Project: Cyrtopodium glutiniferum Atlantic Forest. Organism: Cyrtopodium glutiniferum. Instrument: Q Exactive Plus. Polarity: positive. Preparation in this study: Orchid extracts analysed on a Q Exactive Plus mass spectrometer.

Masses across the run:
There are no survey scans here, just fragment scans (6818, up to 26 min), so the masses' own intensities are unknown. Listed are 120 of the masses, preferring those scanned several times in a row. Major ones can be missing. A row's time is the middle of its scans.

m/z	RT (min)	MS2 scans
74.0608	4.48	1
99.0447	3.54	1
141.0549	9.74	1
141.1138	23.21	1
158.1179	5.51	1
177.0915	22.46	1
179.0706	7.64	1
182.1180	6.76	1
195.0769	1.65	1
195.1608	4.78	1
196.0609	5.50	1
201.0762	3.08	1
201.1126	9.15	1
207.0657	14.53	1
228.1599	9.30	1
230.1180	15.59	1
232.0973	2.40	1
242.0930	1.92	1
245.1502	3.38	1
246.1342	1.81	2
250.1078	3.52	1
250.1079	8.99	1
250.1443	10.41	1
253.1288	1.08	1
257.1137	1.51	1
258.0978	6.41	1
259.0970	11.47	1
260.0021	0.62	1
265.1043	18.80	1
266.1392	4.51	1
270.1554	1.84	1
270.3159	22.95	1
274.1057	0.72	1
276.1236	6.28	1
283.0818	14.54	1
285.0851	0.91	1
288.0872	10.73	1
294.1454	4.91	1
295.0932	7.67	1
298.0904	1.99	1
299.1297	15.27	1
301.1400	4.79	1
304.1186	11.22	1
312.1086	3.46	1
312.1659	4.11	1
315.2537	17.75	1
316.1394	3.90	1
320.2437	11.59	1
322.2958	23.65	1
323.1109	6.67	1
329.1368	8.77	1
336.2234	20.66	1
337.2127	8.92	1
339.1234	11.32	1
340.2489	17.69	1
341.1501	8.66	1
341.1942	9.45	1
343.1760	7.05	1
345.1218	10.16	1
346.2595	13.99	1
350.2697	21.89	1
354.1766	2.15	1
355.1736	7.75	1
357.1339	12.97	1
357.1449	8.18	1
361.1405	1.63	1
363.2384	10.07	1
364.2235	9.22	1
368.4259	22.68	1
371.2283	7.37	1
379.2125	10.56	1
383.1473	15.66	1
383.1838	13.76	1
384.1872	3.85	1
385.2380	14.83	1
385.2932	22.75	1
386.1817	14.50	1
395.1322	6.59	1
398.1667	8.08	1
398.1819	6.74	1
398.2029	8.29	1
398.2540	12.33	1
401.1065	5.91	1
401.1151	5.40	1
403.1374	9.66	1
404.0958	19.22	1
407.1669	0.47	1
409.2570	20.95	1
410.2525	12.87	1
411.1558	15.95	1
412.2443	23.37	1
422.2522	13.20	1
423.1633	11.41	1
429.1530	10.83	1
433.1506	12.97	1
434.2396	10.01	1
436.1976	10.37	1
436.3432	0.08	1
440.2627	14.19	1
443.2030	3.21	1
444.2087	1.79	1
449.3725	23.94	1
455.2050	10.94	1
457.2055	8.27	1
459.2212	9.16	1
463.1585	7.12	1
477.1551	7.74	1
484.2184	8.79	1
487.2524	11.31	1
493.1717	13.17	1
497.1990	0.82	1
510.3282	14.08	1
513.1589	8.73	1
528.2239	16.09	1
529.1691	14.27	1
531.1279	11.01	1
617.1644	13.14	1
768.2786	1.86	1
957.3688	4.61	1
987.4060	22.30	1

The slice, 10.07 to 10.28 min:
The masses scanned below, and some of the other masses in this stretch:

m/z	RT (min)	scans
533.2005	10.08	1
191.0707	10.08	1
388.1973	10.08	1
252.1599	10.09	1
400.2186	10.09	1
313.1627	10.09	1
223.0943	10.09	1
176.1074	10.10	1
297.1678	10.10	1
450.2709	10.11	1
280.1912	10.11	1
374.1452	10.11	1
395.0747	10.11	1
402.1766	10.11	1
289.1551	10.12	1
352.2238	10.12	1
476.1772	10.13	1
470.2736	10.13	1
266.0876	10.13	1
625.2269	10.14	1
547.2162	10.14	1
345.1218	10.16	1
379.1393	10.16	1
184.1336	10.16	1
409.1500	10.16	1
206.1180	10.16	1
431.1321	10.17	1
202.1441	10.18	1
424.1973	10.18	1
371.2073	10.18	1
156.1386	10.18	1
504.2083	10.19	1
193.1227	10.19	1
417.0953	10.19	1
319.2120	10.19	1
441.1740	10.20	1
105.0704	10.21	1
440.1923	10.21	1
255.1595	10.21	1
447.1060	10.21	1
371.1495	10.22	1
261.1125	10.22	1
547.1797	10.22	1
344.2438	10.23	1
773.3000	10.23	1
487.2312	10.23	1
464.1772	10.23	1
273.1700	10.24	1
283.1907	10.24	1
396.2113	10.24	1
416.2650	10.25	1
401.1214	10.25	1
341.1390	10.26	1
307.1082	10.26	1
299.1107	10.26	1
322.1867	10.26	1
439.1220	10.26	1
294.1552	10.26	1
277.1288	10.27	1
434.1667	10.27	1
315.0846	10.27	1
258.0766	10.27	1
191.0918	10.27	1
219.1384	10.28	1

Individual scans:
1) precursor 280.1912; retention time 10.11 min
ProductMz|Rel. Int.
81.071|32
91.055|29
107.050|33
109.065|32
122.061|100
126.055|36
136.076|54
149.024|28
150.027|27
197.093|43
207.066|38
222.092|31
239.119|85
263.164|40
The ion is C16H26NO3+.
Peak formulas, by exact mass:
  81.071 C6H9+ (C10H17NO3 lost)
  91.055 C7H7+ (C9H19NO3 lost)
  107.050 C7H7O+ (C9H19NO2 lost)
  109.065 C7H9O+ (C9H17NO2 lost)
  149.024 C8H5O3+

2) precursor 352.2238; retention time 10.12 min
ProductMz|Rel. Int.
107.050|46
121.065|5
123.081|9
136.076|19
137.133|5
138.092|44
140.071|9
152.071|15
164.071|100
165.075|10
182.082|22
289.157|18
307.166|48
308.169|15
Best ion formula, uncertain: C18H30N3O4+.
Peak formulas, by exact mass:
  107.050 C7H7O+
  121.065 C8H9O+
  123.081 C8H11O+
  136.076 C8H10NO+
  137.133 C10H17+
  138.092 C8H12NO+
  140.071 C7H10NO2+
  152.071 C8H10NO2+
  164.071 C9H10NO2+ (C9H20N2O2 lost)
  182.082 C9H12NO3+ (C9H18N2O lost)
  289.157 C16H21N2O3+
  307.166 C16H23N2O4+ (C2H7N lost)

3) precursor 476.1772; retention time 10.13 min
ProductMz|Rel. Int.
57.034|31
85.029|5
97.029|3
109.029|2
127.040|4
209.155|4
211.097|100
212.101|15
C20H30NO12+; most likely C20H26O12 as [M+NH4]+. No structure assigned. Class: Organooxygen compounds.
Structure candidates for C20H26O12 [M+NH4]+, most likely first:
  CCC(=O)c1cc(OC)c(OC2OC(COC(=O)CC(=O)O)C(O)C(O)C2O)c(OC)c1 (in silico), p=0.16
  not listed, p=0.84
Peak formulas, by exact mass:
  57.034 C3H5O+
  85.029 C4H5O2+
  127.040 C6H7O3+
  211.097 C11H15O4+

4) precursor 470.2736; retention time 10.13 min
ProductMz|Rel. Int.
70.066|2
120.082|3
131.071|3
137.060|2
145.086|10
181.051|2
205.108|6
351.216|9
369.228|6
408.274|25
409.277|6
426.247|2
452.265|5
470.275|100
C22H41NNaO8+; most likely C22H41NO8 as [M+Na]+. No structure assigned.
Peak formulas, by exact mass:
  70.066 C4H8N+
  120.082 C8H10N+
  131.071 C6H11O3+
  137.060 C8H9O2+
  145.086 C7H13O3+
  181.051 C9H9O4+
  205.108 C9H17O5+
  351.216 C18H32NaO5+ (C4H9NO3 lost)
  369.228 C18H34NaO6+ (C4H7NO2 lost)
  408.274 C21H39NNaO5+ (CH2O3 lost)
  426.247 C20H37NNaO7+ (C2H4O lost)
  452.265 C22H39NNaO7+ (H2O lost)
  470.275 C22H41NNaO8+ (precursor)

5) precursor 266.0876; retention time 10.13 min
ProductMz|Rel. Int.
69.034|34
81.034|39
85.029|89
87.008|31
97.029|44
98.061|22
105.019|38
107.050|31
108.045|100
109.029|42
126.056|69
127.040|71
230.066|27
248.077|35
Best ion formula, uncertain: C9H16NO8+.
Peak formulas, by exact mass:
  69.034 C4H5O+ (C5H11NO7 lost)
  81.034 C5H5O+ (C4H11NO7 lost)
  85.029 C4H5O2+ (C5H11NO6 lost)
  87.008 C3H3O3+ (C6H13NO5 lost)
  97.029 C5H5O2+ (C4H11NO6 lost)
  98.061 C5H8NO+ (C4H8O7 lost)
  105.019 C3H5O4+ (C6H11NO4 lost)
  107.050 C7H7O+
  108.045 C6H6NO+
  109.029 C6H5O2+
  126.056 C6H8NO2+ (C3H8O6 lost)
  127.040 C6H7O3+ (C3H9NO5 lost)
  230.066 C9H12NO6+ (2 H2O lost)

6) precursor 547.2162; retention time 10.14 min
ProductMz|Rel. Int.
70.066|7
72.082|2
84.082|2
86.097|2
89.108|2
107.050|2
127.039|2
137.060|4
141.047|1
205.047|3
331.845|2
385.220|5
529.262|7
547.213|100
Low-mass fragments fit 127.039 C6H7O3+, 107.050 C7H7O+, 89.108 C4H13N2+, 86.097 C5H12N+, 84.082 C5H10N+, 72.082 C4H10N+, 70.066 C4H8N+. Possible markers: 86.097 (leucine or isoleucine immonium), 84.082 (lysine or pipecolate immonium), 70.066 (proline immonium).

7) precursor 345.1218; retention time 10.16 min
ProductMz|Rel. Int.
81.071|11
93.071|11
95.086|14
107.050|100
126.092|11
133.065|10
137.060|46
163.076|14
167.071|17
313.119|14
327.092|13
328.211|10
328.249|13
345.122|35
Low-mass fragments fit 167.071 C9H11O3+, 126.092 C7H12NO+, 107.050 C7H7O+, 95.086 C7H11+, 93.071 C7H9+. Candidate ion formulas, none certain: C14H22N2O6P+, score 0.30.

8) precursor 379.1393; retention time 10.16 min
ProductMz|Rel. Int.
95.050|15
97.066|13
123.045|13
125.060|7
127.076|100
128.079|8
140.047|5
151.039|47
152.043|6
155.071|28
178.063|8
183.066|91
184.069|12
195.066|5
The ion is C19H23O8+.
Peak formulas, by exact mass:
  95.050 C6H7O+
  97.066 C6H9O+
  123.045 C7H7O2+
  125.060 C7H9O2+
  127.076 C7H11O2+
  151.039 C8H7O3+
  155.071 C8H11O3+
  183.066 C9H11O4+ (C10H12O4 lost)
  195.066 C10H11O4+ (C9H12O4 lost)

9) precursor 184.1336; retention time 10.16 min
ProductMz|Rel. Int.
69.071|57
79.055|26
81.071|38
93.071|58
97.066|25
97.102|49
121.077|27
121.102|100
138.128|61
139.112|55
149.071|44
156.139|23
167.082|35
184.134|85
The ion is C10H18NO2+.
Structure candidates, most likely first:
  azacycloundecane-2,11-dione, O=C1CCCCCCCCC(=O)N1 as [M+H]+, p=0.08
  10-amino-10-oxodecanoic acid, NC(=O)CCCCCCCCC(=O)O as [M+H-H2O]+, p=0.05
  not listed, p=0.87
Peak formulas, by exact mass:
  69.071 C5H9+ (C5H9NO2 lost)
  79.055 C6H7+ (C4H11NO2 lost)
  81.071 C6H9+ (C4H9NO2 lost)
  93.071 C7H9+ (C3H9NO2 lost)
  97.066 C6H9O+ (C4H9NO lost)
  97.102 C7H13+ (C3H5NO2 lost)
  121.102 C9H13+ (CH5NO2 lost)
  138.128 C9H16N+ (CH2O2 lost)
  139.112 C9H15O+ (CH3NO lost)
  156.139 C9H18NO+ (CO lost)
  184.134 C10H18NO2+ (precursor)

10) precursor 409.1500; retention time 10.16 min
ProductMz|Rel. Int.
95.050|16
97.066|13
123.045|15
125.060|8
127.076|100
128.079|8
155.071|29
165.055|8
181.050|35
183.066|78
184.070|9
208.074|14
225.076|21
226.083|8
C20H25O9+; most likely C20H24O9 as [M+H]+. No structure assigned.
Structure candidates for C20H24O9 [M+H]+, most likely first:
  COc1cc(C(=O)C(CO)Oc2c(OC)cc(CO)cc2OC)cc(OC)c1O (in silico), p=0.11
  not listed, p=0.89
Peak formulas, by exact mass:
  95.050 C6H7O+
  97.066 C6H9O+
  123.045 C7H7O2+
  125.060 C7H9O2+
  127.076 C7H11O2+
  155.071 C8H11O3+
  165.055 C9H9O3+
  181.050 C9H9O4+
  183.066 C9H11O4+
  208.074 C11H12O4+•
  225.076 C11H13O5+ (C9H12O4 lost)

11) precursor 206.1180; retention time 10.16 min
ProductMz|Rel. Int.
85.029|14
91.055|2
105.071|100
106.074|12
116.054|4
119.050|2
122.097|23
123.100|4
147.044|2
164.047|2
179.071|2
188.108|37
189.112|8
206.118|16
C12H16NO2+; most likely C12H15NO2 as [M+H]+. No structure assigned.
Structure candidates for C12H15NO2 [M+H]+, most likely first:
  4-oxo-N-(2-phenylethyl)butanamide, O=CCCC(=O)NCCc1ccccc1, p=0.47
  not listed, p=0.53
Peak formulas, by exact mass:
  85.029 C4H5O2+ (C8H11N lost)
  105.071 C8H9+ (C4H7NO2 lost)
  122.097 C8H12N+ (C4H4O2 lost)
  188.108 C12H14NO+ (H2O lost)
  206.118 C12H16NO2+ (precursor)

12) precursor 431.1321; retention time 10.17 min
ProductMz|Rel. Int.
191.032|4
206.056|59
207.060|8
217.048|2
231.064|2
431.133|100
Comes out with scan 10, and together they fit one molecule, C20H24O9, as [M+H]+ there and [M+Na]+ here. The ion is then C20H24NaO9+.
Structure candidates for C20H24O9 [M+Na]+, most likely first:
  COc1cc(C(=O)C(CO)Oc2c(OC)cc(CO)cc2OC)cc(OC)c1O (in silico), p=0.14
  not listed, p=0.86
Peak formulas, by exact mass:
  191.032 C8H8NaO4+
  206.056 C9H11NaO4+•
  431.133 C20H24NaO9+ (precursor)

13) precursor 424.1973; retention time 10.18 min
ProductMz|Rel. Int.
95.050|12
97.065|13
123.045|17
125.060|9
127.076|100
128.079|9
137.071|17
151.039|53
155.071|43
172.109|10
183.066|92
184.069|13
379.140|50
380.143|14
Losses from the precursor: C2H7N to 379.140. Low-mass fragments fit 172.109 C7H14N3O2+, 155.071 C8H11O3+, 151.039 C8H7O3+, 127.076 C7H11O2+, 123.045 C7H7O2+, 97.065 C6H9O+, 95.050 C6H7O+.

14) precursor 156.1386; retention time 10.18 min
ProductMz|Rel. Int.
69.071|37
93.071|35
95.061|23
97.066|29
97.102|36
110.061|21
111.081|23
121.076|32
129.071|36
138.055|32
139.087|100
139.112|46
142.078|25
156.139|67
The ion is C9H18NO+.
Peak formulas, by exact mass:
  69.071 C5H9+ (C4H9NO lost)
  93.071 C7H9+
  97.066 C6H9O+ (C3H9N lost)
  97.102 C7H13+ (C2H5NO lost)
  111.081 C7H11O+ (C2H7N lost)
  139.112 C9H15O+ (NH3 lost)
  156.139 C9H18NO+ (precursor)

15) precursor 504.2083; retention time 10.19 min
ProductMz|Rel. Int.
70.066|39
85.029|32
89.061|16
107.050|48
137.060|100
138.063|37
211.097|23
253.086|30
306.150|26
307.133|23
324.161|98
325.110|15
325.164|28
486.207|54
Low-mass fragments fit 107.050 C7H7O+, 89.061 C4H9O2+, 85.029 C4H5O2+, 70.066 C4H8N+. Possible markers: 89.061 (polyethylene glycol unit), 70.066 (proline immonium).

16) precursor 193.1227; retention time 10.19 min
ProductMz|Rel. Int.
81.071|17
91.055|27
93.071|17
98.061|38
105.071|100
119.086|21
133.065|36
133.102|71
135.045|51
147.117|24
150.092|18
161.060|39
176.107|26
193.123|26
The ion is C12H17O2+.
Peak formulas, by exact mass:
  81.071 C6H9+ (C6H8O2 lost)
  91.055 C7H7+ (C5H10O2 lost)
  93.071 C7H9+ (C5H8O2 lost)
  105.071 C8H9+ (C4H8O2 lost)
  119.086 C9H11+ (C3H6O2 lost)
  133.065 C9H9O+ (C3H8O lost)
  133.102 C10H13+ (C2H4O2 lost)
  135.045 C8H7O2+ (C4H10 lost)
  147.117 C11H15+ (CH2O2 lost)
  193.123 C12H17O2+ (precursor)

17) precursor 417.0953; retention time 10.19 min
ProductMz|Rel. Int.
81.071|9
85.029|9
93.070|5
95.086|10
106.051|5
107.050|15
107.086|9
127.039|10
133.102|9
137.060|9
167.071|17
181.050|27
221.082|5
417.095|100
Low-mass fragments fit 133.102 C10H13+, 127.039 C6H7O3+, 107.086 C8H11+, 107.050 C7H7O+, 106.051 C3H8NO3+, 95.086 C7H11+, 93.070 C7H9+, 85.029 C4H5O2+, 81.071 C6H9+.

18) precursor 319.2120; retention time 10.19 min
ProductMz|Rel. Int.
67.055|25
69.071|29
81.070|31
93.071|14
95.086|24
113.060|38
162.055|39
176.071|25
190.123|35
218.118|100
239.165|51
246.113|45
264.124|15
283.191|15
Losses from the precursor: 2 H2O to 283.191. Low-mass fragments fit 113.060 C6H9O2+, 95.086 C7H11+, 93.071 C7H9+, 81.070 C6H9+, 69.071 C5H9+, 67.055 C5H7+.

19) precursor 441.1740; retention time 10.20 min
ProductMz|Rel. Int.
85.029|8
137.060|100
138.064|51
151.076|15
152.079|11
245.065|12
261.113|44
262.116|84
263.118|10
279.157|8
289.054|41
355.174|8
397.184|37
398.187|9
Losses from the precursor: CO2 to 397.184. Low-mass fragments fit 85.029 C4H5O2+.

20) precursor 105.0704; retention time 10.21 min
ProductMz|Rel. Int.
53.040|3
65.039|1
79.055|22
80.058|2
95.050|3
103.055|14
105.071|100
The ion is C8H9+.
Peak formulas, by exact mass:
  53.040 C4H5+ (C4H4 lost)
  79.055 C6H7+ (C2H2 lost)
  105.071 C8H9+ (precursor)

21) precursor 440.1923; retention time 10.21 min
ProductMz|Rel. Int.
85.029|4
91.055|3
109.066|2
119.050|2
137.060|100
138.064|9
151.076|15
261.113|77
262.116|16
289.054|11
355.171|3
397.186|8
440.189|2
[M+NH4]+ of C21H26O9; a weak lead is COc1cc(CCc2cc(O)cc(OC3OC(CO)C(O)C(O)C3O)c2)ccc1O or something close to it. Class: Stilbenes.
Peak formulas, by exact mass:
  85.029 C4H5O2+
  137.060 C8H9O2+
  151.076 C9H11O2+
  261.113 C15H17O4+ (C6H13NO5 lost)
  440.189 C21H30NO9+ (precursor)

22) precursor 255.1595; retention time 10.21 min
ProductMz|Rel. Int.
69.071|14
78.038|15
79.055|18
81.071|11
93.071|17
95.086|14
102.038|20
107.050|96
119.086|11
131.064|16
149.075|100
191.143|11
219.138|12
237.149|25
C14H23O4+; most likely C14H22O4 as [M+H]+. No structure assigned.
Structure candidates for C14H22O4 [M+H]+, most likely first:
  CC(C)C1CCC(CO)=CC1C=C(CO)C(=O)O, p=0.10
  merulin A, CC1(C)CCC(=O)C2(C)OOC3CC12CCC3O, p=0.05
  Palitantin, CCCC=CC=CC1CC(O)C(O)C(=O)C1CO, p=0.04
  not listed, p=0.81
Peak formulas, by exact mass:
  69.071 C5H9+ (C9H14O4 lost)
  79.055 C6H7+ (C8H16O4 lost)
  81.071 C6H9+ (C8H14O4 lost)
  93.071 C7H9+ (C7H14O4 lost)
  95.086 C7H11+ (C7H12O4 lost)
  107.050 C7H7O+ (C7H16O3 lost)
  119.086 C9H11+ (C5H12O4 lost)
  191.143 C13H19O+ (CH2O2 + H2O lost)
  219.138 C14H19O2+ (2 H2O lost)

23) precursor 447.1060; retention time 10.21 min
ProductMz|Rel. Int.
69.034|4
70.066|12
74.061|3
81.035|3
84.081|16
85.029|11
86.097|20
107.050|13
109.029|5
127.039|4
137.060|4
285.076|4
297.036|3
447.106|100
Comes out with scan 10, and the two masses fit one molecule, C20H24O9, as [M+H]+ there and [M+K]+ here. From this scan alone: Low-mass fragments fit 109.029 C6H5O2+, 107.050 C7H7O+, 86.097 C5H12N+, 85.029 C4H5O2+, 84.081 C5H10N+, 74.061 C3H8NO+, 70.066 C4H8N+, 69.034 C4H5O+. Possible markers: 86.097 (leucine or isoleucine immonium), 84.081 (lysine or pipecolate immonium), 70.066 (proline immonium).

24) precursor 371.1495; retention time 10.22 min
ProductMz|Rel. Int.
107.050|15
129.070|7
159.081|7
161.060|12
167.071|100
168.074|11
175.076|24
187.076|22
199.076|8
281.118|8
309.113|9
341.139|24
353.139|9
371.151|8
Best ion formula, uncertain: C21H23O6+.
Peak formulas, by exact mass:
  107.050 C7H7O+
  129.070 C10H9+
  159.081 C11H11O+
  161.060 C10H9O2+
  167.071 C9H11O3+
  175.076 C11H11O2+ (C10H12O4 lost)
  187.076 C12H11O2+ (C9H12O4 lost)
  199.076 C13H11O2+ (C8H12O4 lost)
  281.118 C18H17O3+ (C3H6O3 lost)
  309.113 C19H17O4+ (C2H6O2 lost)
  341.139 C20H21O5+ (CH2O lost)
  353.139 C21H21O5+ (H2O lost)
  371.151 C21H23O6+ (precursor)

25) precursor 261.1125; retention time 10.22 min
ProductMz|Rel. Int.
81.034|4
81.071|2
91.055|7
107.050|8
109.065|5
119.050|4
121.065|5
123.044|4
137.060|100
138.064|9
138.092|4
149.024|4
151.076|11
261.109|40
Level 3: related to the [M+H]+ ion of Dihydroresveratrol, Oc1ccc(CCc2cc(O)cc(O)c2)cc1, with +CH2O (+30.0106 Da). 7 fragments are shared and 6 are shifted. So [M+H]+ of C15H16O4. The formula is firmer than the structure.
Peak formulas, by exact mass:
  81.071 C6H9+ (C9H8O4 lost)
  91.055 C7H7+ (C8H10O4 lost)
  107.050 C7H7O+ (C8H10O3 lost)
  109.065 C7H9O+ (C8H8O3 lost)
  119.050 C8H7O+ (C7H10O3 lost)
  121.065 C8H9O+ (C7H8O3 lost)
  123.044 C7H7O2+ (C8H10O2 lost)
  137.060 C8H9O2+ (C7H8O2 lost)
  151.076 C9H11O2+ (C6H6O2 lost)

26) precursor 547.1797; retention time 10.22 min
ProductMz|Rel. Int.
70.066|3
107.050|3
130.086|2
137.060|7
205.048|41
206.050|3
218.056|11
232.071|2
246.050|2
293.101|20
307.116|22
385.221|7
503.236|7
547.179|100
C25H32NaO12+; most likely C25H32O12 as [M+Na]+. No structure assigned.
Peak formulas, by exact mass:
  107.050 C7H7O+
  137.060 C8H9O2+
  205.048 C9H10NaO4+
  218.056 C10H11NaO4+•
  293.101 C13H18NaO6+
  307.116 C14H20NaO6+
  547.179 C25H32NaO12+ (precursor)

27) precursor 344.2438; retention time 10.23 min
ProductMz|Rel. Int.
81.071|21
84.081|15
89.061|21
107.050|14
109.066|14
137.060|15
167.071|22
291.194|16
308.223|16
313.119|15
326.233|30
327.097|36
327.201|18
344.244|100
C18H34NO5+; most likely C18H33NO5 as [M+H]+. No structure assigned.
Peak formulas, by exact mass:
  81.071 C6H9+
  84.081 C5H10N+
  107.050 C7H7O+
  109.066 C7H9O+
  137.060 C8H9O2+
  167.071 C9H11O3+
  308.223 C18H30NO3+ (2 H2O lost)
  344.244 C18H34NO5+ (precursor)

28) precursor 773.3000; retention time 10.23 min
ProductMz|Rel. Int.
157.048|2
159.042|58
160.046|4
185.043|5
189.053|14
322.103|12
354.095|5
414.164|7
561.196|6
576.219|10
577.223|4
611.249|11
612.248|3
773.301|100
C37H50NaO16+; most likely C37H50O16 as [M+Na]+. No structure assigned. Class: Lignan glycosides.
Peak formulas, by exact mass:
  159.042 C8H8NaO2+
  185.043 C6H10NaO5+
  189.053 C9H10NaO3+
  322.103 C14H19NaO7+•
  414.164 C30H22O2+•
  561.196 C26H34NaO12+
  611.249 C31H40NaO11+ (C6H10O5 lost)
  773.301 C37H50NaO16+ (precursor)

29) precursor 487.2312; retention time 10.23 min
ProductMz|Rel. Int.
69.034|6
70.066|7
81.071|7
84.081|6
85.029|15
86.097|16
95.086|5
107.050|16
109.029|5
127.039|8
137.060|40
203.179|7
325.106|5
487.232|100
Low-mass fragments fit 127.039 C6H7O3+, 109.029 C6H5O2+, 107.050 C7H7O+, 95.086 C7H11+, 86.097 C5H12N+, 85.029 C4H5O2+, 84.081 C5H10N+, 81.071 C6H9+, 70.066 C4H8N+, 69.034 C4H5O+. Possible markers: 86.097 (leucine or isoleucine immonium), 70.066 (proline immonium).

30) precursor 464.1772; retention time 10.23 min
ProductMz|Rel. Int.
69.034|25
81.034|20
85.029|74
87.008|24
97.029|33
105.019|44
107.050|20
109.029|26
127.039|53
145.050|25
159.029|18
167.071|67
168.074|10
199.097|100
C19H30NO12+; most likely C19H26O12 as [M+NH4]+. No structure assigned.
Peak formulas, by exact mass:
  69.034 C4H5O+
  81.034 C5H5O+
  85.029 C4H5O2+
  87.008 C3H3O3+
  97.029 C5H5O2+
  105.019 C3H5O4+
  107.050 C7H7O+
  109.029 C6H5O2+
  127.039 C6H7O3+
  145.050 C6H9O4+
  167.071 C9H11O3+
  199.097 C10H15O4+

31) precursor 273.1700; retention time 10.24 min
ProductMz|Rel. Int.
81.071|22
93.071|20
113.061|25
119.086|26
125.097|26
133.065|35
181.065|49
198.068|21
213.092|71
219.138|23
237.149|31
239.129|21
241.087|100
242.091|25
C14H25O5+; most likely C14H24O5 as [M+H]+. No structure assigned. This scan alone may not settle the call.
Peak formulas, by exact mass:
  81.071 C6H9+ (C8H16O5 lost)
  93.071 C7H9+ (C7H16O5 lost)
  113.061 C6H9O2+ (C8H16O3 lost)
  119.086 C9H11+
  125.097 C8H13O+ (C6H12O4 lost)
  133.065 C9H9O+
  237.149 C14H21O3+ (2 H2O lost)
  239.129 C13H19O4+

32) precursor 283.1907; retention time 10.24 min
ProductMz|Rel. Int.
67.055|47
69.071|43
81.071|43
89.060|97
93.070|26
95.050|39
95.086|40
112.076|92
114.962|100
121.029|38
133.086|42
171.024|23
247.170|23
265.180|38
C16H27O4+; most likely C16H26O4 as [M+H]+. No structure assigned.
Peak formulas, by exact mass:
  67.055 C5H7+
  69.071 C5H9+
  81.071 C6H9+
  93.070 C7H9+ (C9H18O4 lost)
  95.050 C6H7O+ (C10H20O3 lost)
  95.086 C7H11+ (C9H16O4 lost)
  121.029 C7H5O2+
  247.170 C16H23O2+ (2 H2O lost)

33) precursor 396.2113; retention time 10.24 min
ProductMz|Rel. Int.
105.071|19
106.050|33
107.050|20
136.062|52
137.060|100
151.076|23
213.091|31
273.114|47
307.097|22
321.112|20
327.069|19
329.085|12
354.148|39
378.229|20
Low-mass fragments fit 136.062 C5H6N5+, 107.050 C7H7O+, 106.050 C3H8NO3+, 105.071 C8H9+. Possible markers: 136.062 (protonated adenine).

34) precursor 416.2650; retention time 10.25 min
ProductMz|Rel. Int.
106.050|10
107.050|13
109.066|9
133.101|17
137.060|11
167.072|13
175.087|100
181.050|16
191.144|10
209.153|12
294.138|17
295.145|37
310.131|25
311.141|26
Low-mass fragments fit 137.060 C8H9O2+, 133.101 C10H13+, 109.066 C7H9O+, 107.050 C7H7O+, 106.050 C3H8NO3+.

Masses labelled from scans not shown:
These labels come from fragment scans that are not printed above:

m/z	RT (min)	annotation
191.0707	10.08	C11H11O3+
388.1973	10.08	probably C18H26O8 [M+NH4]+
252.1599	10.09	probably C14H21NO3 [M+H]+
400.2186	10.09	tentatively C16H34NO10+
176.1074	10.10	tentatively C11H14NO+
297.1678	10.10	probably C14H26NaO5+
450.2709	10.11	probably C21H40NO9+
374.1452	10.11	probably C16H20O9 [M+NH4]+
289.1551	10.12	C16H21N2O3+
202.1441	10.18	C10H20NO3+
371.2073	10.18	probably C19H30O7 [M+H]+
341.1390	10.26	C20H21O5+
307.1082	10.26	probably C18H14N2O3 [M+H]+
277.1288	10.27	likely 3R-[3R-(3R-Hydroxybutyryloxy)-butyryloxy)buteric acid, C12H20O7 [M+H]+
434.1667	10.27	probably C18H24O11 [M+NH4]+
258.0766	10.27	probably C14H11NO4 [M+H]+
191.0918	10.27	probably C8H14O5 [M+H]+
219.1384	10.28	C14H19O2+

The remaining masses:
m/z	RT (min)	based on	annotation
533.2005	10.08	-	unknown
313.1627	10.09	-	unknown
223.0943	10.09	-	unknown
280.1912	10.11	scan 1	C16H26NO3+
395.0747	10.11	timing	probably [M+K]+ of the molecule that gives 374.1452 (C16H20O9)
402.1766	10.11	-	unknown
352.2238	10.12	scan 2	tentatively C18H30N3O4+
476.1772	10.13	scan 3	probably C20H26O12 [M+NH4]+
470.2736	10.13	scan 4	probably C22H41NO8 [M+Na]+
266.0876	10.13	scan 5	tentatively C9H16NO8+
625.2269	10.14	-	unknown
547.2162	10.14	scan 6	unknown
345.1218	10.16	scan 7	unknown
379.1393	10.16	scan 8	C19H23O8+
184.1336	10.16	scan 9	C10H18NO2+
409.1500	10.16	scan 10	probably C20H24O9 [M+H]+
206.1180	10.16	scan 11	probably C12H15NO2 [M+H]+
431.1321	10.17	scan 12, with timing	probably [M+Na]+ of the molecule that gives 409.1500 (C20H24O9)
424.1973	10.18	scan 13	unknown
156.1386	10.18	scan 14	C9H18NO+
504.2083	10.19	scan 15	unknown
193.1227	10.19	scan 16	C12H17O2+
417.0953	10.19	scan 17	unknown
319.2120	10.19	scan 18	unknown
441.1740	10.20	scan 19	unknown
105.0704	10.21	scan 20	C8H9+
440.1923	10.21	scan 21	tentatively COc1cc(CCc2cc(O)cc(OC3OC(CO)C(O)C(O)C3O)c2)ccc1O or an isomer, C21H26O9 [M+NH4]+
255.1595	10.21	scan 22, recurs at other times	probably C14H22O4 [M+H]+ (perhaps background, or a peak's tail)
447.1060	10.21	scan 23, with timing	probably [M+K]+ of the molecule that gives 409.1500 (C20H24O9)
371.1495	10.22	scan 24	tentatively C21H23O6+
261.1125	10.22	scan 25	probably C15H16O4 [M+H]+
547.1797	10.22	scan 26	probably C25H32O12 [M+Na]+
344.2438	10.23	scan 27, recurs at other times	probably C18H33NO5 [M+H]+ (perhaps background, or a peak's tail)
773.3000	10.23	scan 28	probably C37H50O16 [M+Na]+
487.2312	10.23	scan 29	unknown
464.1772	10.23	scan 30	probably C19H26O12 [M+NH4]+
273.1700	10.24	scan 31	probably C14H24O5 [M+H]+
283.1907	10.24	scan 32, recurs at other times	probably C16H26O4 [M+H]+ (perhaps background, or a peak's tail)
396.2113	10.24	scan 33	unknown
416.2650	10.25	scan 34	unknown
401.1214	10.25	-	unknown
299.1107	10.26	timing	probably [M+Na]+ of the molecule that gives 277.1288 (C12H20O7)
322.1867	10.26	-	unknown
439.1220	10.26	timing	probably [M+Na]+ of the molecule that gives 434.1667 (C18H24O11)
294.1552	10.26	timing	probably [M+NH4]+ of the molecule that gives 277.1288 (C12H20O7)
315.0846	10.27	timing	probably [M+K]+ of the molecule that gives 277.1288 (C12H20O7)

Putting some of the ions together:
- At 10.11 min, 2 masses probably come from one molecule, C16H20O9: 374.1452 [M+NH4]+ and 395.0747 [M+K]+.
- At 10.16 min, 3 masses probably come from one molecule, C20H24O9: 409.1500 [M+H]+, 431.1321 [M+Na]+ and 447.1060 [M+K]+.
- At 10.27 min, 4 masses probably come from one molecule, likely 3R-[3R-(3R-Hydroxybutyryloxy)-butyryloxy)buteric acid (C12H20O7): 277.1288 [M+H]+, 299.1107 [M+Na]+, 294.1552 [M+NH4]+ and 315.0846 [M+K]+.
- At 10.27 min, 2 masses probably come from one molecule, C18H24O11: 434.1667 [M+NH4]+ and 439.1220 [M+Na]+.